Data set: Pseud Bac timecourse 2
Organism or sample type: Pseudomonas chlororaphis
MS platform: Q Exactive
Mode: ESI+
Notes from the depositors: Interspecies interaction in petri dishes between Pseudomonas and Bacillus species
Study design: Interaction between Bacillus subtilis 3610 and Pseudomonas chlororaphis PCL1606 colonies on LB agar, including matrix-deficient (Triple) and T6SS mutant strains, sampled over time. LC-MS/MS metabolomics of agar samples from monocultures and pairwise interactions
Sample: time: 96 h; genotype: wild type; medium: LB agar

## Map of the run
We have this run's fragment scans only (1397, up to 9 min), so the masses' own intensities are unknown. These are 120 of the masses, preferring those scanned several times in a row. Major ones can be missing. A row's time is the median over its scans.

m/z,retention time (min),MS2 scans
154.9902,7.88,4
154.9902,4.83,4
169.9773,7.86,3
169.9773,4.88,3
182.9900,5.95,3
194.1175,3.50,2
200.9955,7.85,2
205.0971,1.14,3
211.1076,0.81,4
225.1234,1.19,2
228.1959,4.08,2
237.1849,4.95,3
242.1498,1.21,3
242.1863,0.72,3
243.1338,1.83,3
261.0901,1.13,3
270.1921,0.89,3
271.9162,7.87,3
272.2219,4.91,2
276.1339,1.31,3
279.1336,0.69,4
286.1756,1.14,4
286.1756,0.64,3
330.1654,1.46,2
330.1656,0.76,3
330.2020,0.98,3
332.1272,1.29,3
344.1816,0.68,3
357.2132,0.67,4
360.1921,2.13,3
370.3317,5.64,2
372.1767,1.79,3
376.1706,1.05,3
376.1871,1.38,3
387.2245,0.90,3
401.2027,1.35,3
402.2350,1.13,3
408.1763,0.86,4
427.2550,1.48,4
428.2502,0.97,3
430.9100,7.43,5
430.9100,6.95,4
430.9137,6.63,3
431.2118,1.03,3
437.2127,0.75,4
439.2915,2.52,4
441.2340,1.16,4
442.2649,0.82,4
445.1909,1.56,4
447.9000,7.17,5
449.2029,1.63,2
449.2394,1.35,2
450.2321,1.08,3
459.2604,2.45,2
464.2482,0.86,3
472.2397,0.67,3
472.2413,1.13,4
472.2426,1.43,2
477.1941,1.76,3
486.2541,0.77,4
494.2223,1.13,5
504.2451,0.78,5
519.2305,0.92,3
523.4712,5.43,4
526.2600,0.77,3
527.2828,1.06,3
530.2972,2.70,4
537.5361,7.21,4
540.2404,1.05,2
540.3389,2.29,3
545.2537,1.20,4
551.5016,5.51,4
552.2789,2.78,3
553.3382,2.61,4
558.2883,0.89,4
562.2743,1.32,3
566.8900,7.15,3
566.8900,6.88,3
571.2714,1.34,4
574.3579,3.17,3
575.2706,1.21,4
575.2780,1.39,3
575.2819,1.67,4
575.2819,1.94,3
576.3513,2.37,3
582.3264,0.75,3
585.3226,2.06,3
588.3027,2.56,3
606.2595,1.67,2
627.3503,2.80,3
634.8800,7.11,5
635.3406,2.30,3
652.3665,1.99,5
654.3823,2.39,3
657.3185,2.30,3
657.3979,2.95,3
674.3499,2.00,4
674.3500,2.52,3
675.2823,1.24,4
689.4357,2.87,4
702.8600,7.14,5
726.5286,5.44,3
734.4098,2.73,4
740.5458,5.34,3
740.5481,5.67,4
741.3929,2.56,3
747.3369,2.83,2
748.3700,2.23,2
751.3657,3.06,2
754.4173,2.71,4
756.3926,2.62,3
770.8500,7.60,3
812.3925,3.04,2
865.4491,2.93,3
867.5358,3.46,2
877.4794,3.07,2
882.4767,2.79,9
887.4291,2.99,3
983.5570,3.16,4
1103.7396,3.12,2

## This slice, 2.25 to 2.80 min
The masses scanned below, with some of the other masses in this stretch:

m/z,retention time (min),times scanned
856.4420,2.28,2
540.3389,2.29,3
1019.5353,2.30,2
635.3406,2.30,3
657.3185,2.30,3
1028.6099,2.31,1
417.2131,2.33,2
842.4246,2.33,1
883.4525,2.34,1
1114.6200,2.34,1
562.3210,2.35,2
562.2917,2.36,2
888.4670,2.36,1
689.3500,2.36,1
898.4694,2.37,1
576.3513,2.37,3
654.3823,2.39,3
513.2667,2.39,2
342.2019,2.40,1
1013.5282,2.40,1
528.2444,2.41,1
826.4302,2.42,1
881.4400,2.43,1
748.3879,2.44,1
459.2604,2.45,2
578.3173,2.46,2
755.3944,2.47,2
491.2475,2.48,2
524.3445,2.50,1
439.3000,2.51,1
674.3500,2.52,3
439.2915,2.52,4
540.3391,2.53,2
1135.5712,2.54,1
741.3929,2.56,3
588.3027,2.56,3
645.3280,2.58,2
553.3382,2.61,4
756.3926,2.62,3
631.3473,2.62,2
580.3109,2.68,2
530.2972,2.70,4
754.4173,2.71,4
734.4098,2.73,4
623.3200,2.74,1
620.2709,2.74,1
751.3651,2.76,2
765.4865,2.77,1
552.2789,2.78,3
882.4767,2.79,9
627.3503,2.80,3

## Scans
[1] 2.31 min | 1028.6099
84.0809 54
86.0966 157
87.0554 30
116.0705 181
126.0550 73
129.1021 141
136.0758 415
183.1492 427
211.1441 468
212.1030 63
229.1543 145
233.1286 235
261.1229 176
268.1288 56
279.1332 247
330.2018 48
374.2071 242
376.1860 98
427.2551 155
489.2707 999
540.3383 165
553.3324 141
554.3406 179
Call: Small ions: 136.0758 C8H10NO+, 126.0550 C6H8NO2+, 116.0705 C5H10NO2+, 86.0966 C5H12N+, 84.0809 C5H10N+. Commonly read as 136.0758 (tyrosine immonium), 86.0966 (leucine or isoleucine immonium), though other structures fit. Formula: undetermined. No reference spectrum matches.

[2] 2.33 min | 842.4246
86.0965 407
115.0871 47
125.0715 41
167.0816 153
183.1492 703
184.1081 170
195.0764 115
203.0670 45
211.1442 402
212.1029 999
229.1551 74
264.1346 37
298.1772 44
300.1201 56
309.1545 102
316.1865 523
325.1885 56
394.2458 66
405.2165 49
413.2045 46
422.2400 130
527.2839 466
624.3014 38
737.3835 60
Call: Tentative composition C36H60N9O14+. Estimated probability 0.84.
Peaks: 737.3835 C33H53N8O11+; 316.1865 C14H26N3O5+; 229.1551 C11H21N2O3+; 212.1029 C9H14N3O3+; 211.1442 C11H19N2O2+; 195.0764 C9H11N2O3+; 184.1081 C8H14N3O2+; 183.1492 C10H19N2O+; 167.0816 C8H11N2O2+; 125.0715 C6H9N2O+; 115.0871 C5H11N2O+; 86.0965 C5H12N+

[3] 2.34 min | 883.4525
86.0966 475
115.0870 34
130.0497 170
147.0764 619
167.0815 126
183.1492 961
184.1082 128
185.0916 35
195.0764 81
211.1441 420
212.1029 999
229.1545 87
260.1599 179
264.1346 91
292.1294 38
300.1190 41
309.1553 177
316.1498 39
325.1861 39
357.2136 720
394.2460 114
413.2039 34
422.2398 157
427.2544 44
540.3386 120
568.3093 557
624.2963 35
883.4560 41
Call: Tentative composition C38H63N10O14+. Estimated probability 0.60.
Peaks: 883.4560 C38H63N10O14+ (precursor); 264.1346 C13H18N3O3+; 260.1599 C11H22N3O4+; 229.1545 C11H21N2O3+; 212.1029 C9H14N3O3+; 211.1441 C11H19N2O2+; 195.0764 C9H11N2O3+; 184.1082 C8H14N3O2+; 183.1492 C10H19N2O+; 167.0815 C8H11N2O2+; 147.0764 C5H11N2O3+; 130.0497 C5H8NO3+; 86.0966 C5H12N+

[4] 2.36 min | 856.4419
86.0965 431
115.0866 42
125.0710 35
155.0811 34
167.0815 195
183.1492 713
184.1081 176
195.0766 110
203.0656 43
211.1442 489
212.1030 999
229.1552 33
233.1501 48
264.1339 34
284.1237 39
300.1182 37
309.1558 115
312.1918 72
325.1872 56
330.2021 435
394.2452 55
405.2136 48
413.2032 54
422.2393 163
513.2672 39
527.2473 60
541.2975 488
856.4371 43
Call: Tentative composition C37H62N9O14+. Estimated probability 0.81.
Peaks: 856.4371 C37H62N9O14+ (precursor); 212.1030 C9H14N3O3+; 211.1442 C11H19N2O2+; 203.0656 C7H11N2O5+; 195.0766 C9H11N2O3+; 184.1081 C8H14N3O2+; 183.1492 C10H19N2O+; 167.0815 C8H11N2O2+; 115.0866 C5H11N2O+; 86.0965 C5H12N+

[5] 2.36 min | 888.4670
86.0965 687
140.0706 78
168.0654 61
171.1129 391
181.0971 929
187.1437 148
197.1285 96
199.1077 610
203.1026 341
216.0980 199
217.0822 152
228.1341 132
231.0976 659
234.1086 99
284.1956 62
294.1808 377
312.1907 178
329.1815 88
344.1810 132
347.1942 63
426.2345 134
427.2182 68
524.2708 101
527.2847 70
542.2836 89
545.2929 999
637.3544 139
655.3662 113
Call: Likely formula C38H65N9O15 ([M+H]+, ion C38H66N9O15+). Estimated probability 0.80. Class: Polypeptides.
Peaks: 344.1810 C15H26N3O6+; 294.1808 C15H24N3O3+; 234.1086 C8H16N3O5+; 231.0976 C9H15N2O5+; 228.1341 C10H18N3O3+; 216.0980 C8H14N3O4+; 203.1026 C8H15N2O4+; 199.1077 C9H15N2O3+; 197.1285 C10H17N2O2+; 187.1437 C9H19N2O2+; 181.0971 C9H13N2O2+; 171.1129 C8H15N2O2+; 168.0654 C8H10NO3+; 140.0706 C7H10NO2+; 86.0965 C5H12N+

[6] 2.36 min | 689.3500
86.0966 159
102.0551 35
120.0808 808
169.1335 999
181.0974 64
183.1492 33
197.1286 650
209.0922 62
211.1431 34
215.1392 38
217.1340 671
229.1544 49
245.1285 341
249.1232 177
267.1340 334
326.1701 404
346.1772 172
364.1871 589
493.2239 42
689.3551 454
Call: [M+H]+ of C33H48N6O10; a weak lead is CC(C)C(NC(=O)C1CCCN1)C(=O)NC(CCC(=O)O)C(=O)N1CCCC1C(=O)NC(Cc1ccccc1)C(=O)NC(C(=O)O)C(C)O or something close to it. Estimated probability 0.52.
Chance of each structure for C33H48N6O10 [M+H]+: CC(C)C(NC(=O)C1CCCN1)C(=O)NC(CCC(=O)O)C(=O)N1CCCC1C(=O)NC(Cc1ccccc1)C(=O)NC(C(=O)O)C(C)O 33%; none of these 67%
Peaks: 689.3551 C33H49N6O10+ (precursor); 364.1871 C18H26N3O5+; 346.1772 C18H24N3O4+; 326.1701 C15H24N3O5+; 267.1340 C13H19N2O4+; 249.1232 C13H17N2O3+; 245.1285 C14H17N2O2+; 229.1544 C11H21N2O3+; 217.1340 C13H17N2O+; 209.0922 C10H13N2O3+; 197.1286 C10H17N2O2+; 181.0974 C9H13N2O2+; 169.1335 C9H17N2O+; 120.0808 C8H10N+; 86.0966 C5H12N+

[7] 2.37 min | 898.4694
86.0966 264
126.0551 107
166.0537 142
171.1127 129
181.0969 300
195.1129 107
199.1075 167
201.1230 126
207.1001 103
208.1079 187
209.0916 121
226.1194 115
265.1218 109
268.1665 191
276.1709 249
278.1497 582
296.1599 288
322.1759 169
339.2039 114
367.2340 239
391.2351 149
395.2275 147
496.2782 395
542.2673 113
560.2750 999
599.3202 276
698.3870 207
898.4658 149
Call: Small ions: 171.1127 C8H15N2O2+, 126.0551 C6H8NO2+, 86.0966 C5H12N+. Commonly read as 86.0966 (leucine or isoleucine immonium), though other structures fit. Formula: undetermined. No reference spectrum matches.

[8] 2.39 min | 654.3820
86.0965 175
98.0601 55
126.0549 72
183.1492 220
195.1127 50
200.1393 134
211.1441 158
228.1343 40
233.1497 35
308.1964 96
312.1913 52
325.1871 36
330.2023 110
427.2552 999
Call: [M+H]+ of C30H51N7O9; a weak lead is CCC(C)C(NC(=O)C(N)CC(N)=O)C(=O)N1CCCC1C(=O)N1CCCC1C(=O)NC(CC(C)C)C(=O)NC(C(=O)O)C(C)O or something close to it. Estimated probability 0.51. Class: Polypeptides.
Peaks: 427.2552 C20H35N4O6+; 312.1913 C15H26N3O4+; 308.1964 C16H26N3O3+; 211.1441 C11H19N2O2+; 200.1393 C9H18N3O2+; 195.1127 C10H15N2O2+; 183.1492 C10H19N2O+; 126.0549 C6H8NO2+; 98.0601 C5H8NO+; 86.0965 C5H12N+

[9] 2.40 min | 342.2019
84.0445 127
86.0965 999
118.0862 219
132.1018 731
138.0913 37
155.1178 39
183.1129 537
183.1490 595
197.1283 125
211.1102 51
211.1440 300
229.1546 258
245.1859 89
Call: Likely formula C16H27N3O5 ([M+H]+, ion C16H28N3O5+). Estimated probability 0.86.
Peaks: 245.1859 C12H25N2O3+ (loss of C4H3NO2); 229.1546 C11H21N2O3+; 211.1440 C11H19N2O2+; 197.1283 C10H17N2O2+; 183.1490 C10H19N2O+; 183.1129 C9H15N2O2+; 132.1018 C6H14NO2+; 118.0862 C5H12NO2+; 86.0965 C5H12N+; 84.0445 C4H6NO+

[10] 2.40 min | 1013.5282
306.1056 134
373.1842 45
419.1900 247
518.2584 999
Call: Tentative composition C46H74N10NaO14+. Estimated probability 0.53.

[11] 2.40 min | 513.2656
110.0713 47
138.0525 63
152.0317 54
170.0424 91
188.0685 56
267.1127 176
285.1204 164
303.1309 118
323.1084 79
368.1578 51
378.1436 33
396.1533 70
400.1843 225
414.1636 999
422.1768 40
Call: Likely formula C25H38N4O6 ([M+Na]+, ion C25H38N4NaO6+). A better scan would help confirm this. Estimated probability 0.89.
Chance of each structure for C25H38N4O6 [M+Na]+: tyrosyl-l-valyl-l-prolyl-l-leucine, CC(C)CC(NC(=O)C1CCCN1C(=O)C(NC(=O)C(N)Cc1ccc(O)cc1)C(C)C)C(=O)O 16%; none of these 84%
Peaks: 414.1636 C19H25N3NaO6+ (loss of C6H13N); 400.1843 C19H27N3NaO5+; 396.1533 C19H23N3NaO5+; 368.1578 C18H23N3NaO4+; 267.1127 C16H15N2O2+; 188.0685 C9H11NNaO2+; 170.0424 C5H9NNaO4+; 152.0317 C5H7NNaO3+; 138.0525 C5H9NNaO2+; 110.0713 C5H8N3+

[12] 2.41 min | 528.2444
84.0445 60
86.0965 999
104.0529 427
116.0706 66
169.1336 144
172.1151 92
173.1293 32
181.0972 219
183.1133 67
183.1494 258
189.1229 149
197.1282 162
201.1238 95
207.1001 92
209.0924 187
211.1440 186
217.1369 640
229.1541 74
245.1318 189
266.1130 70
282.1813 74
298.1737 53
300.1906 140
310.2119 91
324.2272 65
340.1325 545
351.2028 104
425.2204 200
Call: Small ions: 169.1336 C9H17N2O+, 116.0706 C5H10NO2+, 86.0965 C5H12N+, 84.0445 C4H6NO+. Commonly read as 86.0965 (leucine or isoleucine immonium), though other structures fit. Formula: undetermined. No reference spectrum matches.

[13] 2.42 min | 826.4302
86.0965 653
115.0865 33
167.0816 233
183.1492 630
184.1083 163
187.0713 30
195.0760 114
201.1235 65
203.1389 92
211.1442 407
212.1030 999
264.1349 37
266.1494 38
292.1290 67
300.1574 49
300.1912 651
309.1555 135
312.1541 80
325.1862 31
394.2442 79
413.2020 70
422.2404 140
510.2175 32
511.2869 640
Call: Likely formula C36H59N9O13 ([M+H]+, ion C36H60N9O13+). Estimated probability 0.86.
Peaks: 300.1912 C14H26N3O4+; 300.1574 C14H18N7O+; 292.1290 C14H18N3O4+; 212.1030 C9H14N3O3+; 211.1442 C11H19N2O2+; 203.1389 C9H19N2O3+; 201.1235 C9H17N2O3+; 195.0760 C9H11N2O3+; 184.1083 C8H14N3O2+; 183.1492 C10H19N2O+; 167.0816 C8H11N2O2+; 86.0965 C5H12N+

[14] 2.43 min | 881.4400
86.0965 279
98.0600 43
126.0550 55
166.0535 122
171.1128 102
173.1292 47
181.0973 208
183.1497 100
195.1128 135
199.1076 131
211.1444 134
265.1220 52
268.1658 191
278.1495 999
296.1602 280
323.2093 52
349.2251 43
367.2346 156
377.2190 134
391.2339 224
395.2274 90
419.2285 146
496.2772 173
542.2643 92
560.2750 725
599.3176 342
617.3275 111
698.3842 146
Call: Small ions: 171.1128 C8H15N2O2+, 126.0550 C6H8NO2+, 86.0965 C5H12N+. Commonly read as 86.0965 (leucine or isoleucine immonium), though other structures fit. Formula: undetermined. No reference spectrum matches.

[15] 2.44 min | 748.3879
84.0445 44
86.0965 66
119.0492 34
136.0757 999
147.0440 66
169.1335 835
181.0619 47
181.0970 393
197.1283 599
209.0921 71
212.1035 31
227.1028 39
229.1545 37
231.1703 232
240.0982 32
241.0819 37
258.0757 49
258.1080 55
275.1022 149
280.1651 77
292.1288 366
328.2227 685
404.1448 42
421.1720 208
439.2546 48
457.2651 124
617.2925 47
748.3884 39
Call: [M+H]+ of C35H53N7O11; a weak lead is CC(C)CC(NC(=O)C(NC(=O)C1CCCN1C(=O)C(CCC(=O)O)NC(=O)C(CCC(N)=O)NC(=O)C(N)Cc1ccc(O)cc1)C(C)C)C(=O)O or something close to it. Estimated probability 0.52.
Chance of each structure for C35H53N7O11 [M+H]+: CC(C)CC(NC(=O)C(NC(=O)C1CCCN1C(=O)C(CCC(=O)O)NC(=O)C(CCC(N)=O)NC(=O)C(N)Cc1ccc(O)cc1)C(C)C)C(=O)O 37%; none of these 63%
Peaks: 748.3884 C35H54N7O11+ (precursor); 617.2925 C29H41N6O9+; 328.2227 C16H30N3O4+; 292.1288 C14H18N3O4+; 280.1651 C14H22N3O3+; 275.1022 C14H15N2O4+; 258.1080 C10H16N3O5+; 258.0757 C14H12NO4+; 231.1703 C11H23N2O3+; 209.0921 C10H13N2O3+; 197.1283 C10H17N2O2+; 181.0970 C9H13N2O2+; 169.1335 C9H17N2O+; 147.0440 C9H7O2+; 136.0757 C8H10NO+; 86.0965 C5H12N+; 84.0445 C4H6NO+

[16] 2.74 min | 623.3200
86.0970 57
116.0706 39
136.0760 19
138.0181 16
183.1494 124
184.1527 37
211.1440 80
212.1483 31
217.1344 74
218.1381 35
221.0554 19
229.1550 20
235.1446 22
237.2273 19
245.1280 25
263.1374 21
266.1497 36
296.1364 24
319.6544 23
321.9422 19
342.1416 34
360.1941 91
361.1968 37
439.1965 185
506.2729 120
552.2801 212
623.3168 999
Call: Small ions: 136.0760 C8H10NO+, 116.0706 C5H10NO2+, 86.0970 C5H12N+. Commonly read as 86.0970 (leucine or isoleucine immonium), though other structures fit. Formula: undetermined. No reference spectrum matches.

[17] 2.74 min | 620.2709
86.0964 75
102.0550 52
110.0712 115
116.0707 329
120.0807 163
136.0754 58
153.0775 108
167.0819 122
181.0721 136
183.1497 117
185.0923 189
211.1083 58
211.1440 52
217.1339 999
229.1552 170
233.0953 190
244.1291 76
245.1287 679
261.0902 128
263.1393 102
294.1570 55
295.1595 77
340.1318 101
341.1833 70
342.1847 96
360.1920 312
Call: Likely formula C29H41N5O8S ([M+H]+, ion C29H42N5O8S+). Estimated probability 0.83.
Chance of each structure for C29H41N5O8S [M+H]+: CSCCC(NC(=O)C(N)CCC(=O)O)C(=O)N1CCCC1C(=O)NC(Cc1ccccc1)C(=O)N1CCCC1C(=O)O (in silico) 21%; none of these 79%
Peaks: 295.1595 C14H23N4OS+; 294.1570 C13H20N5O3+; 263.1393 C14H19N2O3+; 245.1287 C14H17N2O2+; 244.1291 C10H18N3O4+; 229.1552 C11H21N2O3+; 217.1339 C13H17N2O+; 211.1440 C11H19N2O2+; 211.1083 C10H15N2O3+; 185.0923 C8H13N2O3+; 183.1497 C10H19N2O+; 181.0721 C7H9N4O2+; 167.0819 C8H11N2O2+; 153.0775 C6H9N4O+; 136.0754 C8H10NO+; 120.0807 C8H10N+; 116.0707 C5H10NO2+; 110.0712 C5H8N3+; 102.0550 C4H8NO2+; 86.0964 C5H12N+

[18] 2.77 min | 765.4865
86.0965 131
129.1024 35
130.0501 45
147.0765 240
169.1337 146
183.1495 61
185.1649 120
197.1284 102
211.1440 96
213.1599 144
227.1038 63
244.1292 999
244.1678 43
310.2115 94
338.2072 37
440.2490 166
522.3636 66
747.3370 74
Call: Tentative composition C37H65N8O9+. Estimated probability 0.58.
Peaks: 244.1292 C10H18N3O4+; 227.1038 C11H11N6+; 213.1599 C11H21N2O2+; 211.1440 C11H19N2O2+; 197.1284 C10H17N2O2+; 185.1649 C10H21N2O+; 183.1495 C10H19N2O+; 169.1337 C9H17N2O+; 147.0765 C5H11N2O3+; 130.0501 C5H8NO3+; 86.0965 C5H12N+

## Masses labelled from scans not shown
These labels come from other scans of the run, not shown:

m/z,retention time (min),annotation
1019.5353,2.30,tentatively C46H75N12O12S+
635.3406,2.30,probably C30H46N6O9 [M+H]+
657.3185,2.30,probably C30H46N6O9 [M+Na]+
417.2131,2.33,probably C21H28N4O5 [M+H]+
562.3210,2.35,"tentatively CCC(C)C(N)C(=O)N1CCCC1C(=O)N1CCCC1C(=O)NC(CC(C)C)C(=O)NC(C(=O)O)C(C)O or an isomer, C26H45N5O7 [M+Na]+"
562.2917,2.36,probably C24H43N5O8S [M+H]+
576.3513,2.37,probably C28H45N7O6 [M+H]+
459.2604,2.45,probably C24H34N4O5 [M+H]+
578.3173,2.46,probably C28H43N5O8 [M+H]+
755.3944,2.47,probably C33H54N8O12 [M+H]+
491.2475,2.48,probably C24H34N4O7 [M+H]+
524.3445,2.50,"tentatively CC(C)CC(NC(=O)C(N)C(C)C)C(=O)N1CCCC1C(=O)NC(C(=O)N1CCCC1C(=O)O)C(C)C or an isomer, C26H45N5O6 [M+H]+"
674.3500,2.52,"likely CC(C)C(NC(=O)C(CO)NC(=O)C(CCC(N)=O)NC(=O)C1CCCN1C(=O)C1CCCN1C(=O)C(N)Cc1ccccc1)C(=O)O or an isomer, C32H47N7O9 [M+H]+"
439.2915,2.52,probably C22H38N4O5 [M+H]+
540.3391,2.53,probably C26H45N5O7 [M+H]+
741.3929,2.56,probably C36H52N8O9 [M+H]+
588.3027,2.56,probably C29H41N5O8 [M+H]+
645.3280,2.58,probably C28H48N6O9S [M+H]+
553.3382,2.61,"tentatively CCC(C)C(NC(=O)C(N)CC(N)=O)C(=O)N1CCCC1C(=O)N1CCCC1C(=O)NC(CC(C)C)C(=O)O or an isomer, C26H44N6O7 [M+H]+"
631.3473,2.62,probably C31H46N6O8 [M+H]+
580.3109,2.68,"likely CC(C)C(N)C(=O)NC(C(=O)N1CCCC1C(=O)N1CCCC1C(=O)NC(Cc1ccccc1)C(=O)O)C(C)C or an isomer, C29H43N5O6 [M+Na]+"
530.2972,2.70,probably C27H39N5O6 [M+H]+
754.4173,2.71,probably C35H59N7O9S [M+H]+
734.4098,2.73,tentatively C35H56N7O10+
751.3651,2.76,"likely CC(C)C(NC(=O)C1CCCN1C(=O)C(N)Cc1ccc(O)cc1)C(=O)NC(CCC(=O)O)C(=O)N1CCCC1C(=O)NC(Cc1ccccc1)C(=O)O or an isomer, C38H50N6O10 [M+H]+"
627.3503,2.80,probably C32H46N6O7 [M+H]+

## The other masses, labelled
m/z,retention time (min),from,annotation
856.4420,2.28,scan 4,tentatively C37H62N9O14+
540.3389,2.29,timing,probably [M+H]+ of the molecule that gives 562.3210 (C26H45N5O7)
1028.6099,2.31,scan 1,unknown
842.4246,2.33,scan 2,tentatively C36H60N9O14+
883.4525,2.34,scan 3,tentatively C38H63N10O14+
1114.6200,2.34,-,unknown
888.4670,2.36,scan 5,probably C38H65N9O15 [M+H]+
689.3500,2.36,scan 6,"tentatively CC(C)C(NC(=O)C1CCCN1)C(=O)NC(CCC(=O)O)C(=O)N1CCCC1C(=O)NC(Cc1ccccc1)C(=O)NC(C(=O)O)C(C)O or an isomer, C33H48N6O10 [M+H]+"
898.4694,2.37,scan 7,unknown
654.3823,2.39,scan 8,"tentatively CCC(C)C(NC(=O)C(N)CC(N)=O)C(=O)N1CCCC1C(=O)N1CCCC1C(=O)NC(CC(C)C)C(=O)NC(C(=O)O)C(C)O or an isomer, C30H51N7O9 [M+H]+"
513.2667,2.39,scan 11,probably C25H38N4O6 [M+Na]+
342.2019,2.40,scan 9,probably C16H27N3O5 [M+H]+
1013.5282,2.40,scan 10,tentatively C46H74N10NaO14+
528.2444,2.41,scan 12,unknown
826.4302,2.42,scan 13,probably C36H59N9O13 [M+H]+
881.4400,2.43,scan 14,unknown
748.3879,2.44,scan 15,"tentatively CC(C)CC(NC(=O)C(NC(=O)C1CCCN1C(=O)C(CCC(=O)O)NC(=O)C(CCC(N)=O)NC(=O)C(N)Cc1ccc(O)cc1)C(C)C)C(=O)O or an isomer, C35H53N7O11 [M+H]+"
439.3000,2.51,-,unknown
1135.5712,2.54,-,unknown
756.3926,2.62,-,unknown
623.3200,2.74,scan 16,unknown
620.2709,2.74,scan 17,probably C29H41N5O8S [M+H]+
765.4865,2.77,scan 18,tentatively C37H65N8O9+
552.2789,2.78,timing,probably [M+Na]+ of the molecule that gives 530.2972 (C27H39N5O6)
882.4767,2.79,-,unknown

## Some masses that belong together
- At 2.35 min, 2 masses probably come from one molecule, tentatively CCC(C)C(N)C(=O)N1CCCC1C(=O)N1CCCC1C(=O)NC(CC(C)C)C(=O)NC(C(=O)O)C(C)O or an isomer (C26H45N5O7): 562.3210 [M+Na]+ and 540.3389 [M+H]+.
- At 2.70 min, 2 masses probably come from one molecule, C27H39N5O6: 530.2972 [M+H]+ and 552.2789 [M+Na]+.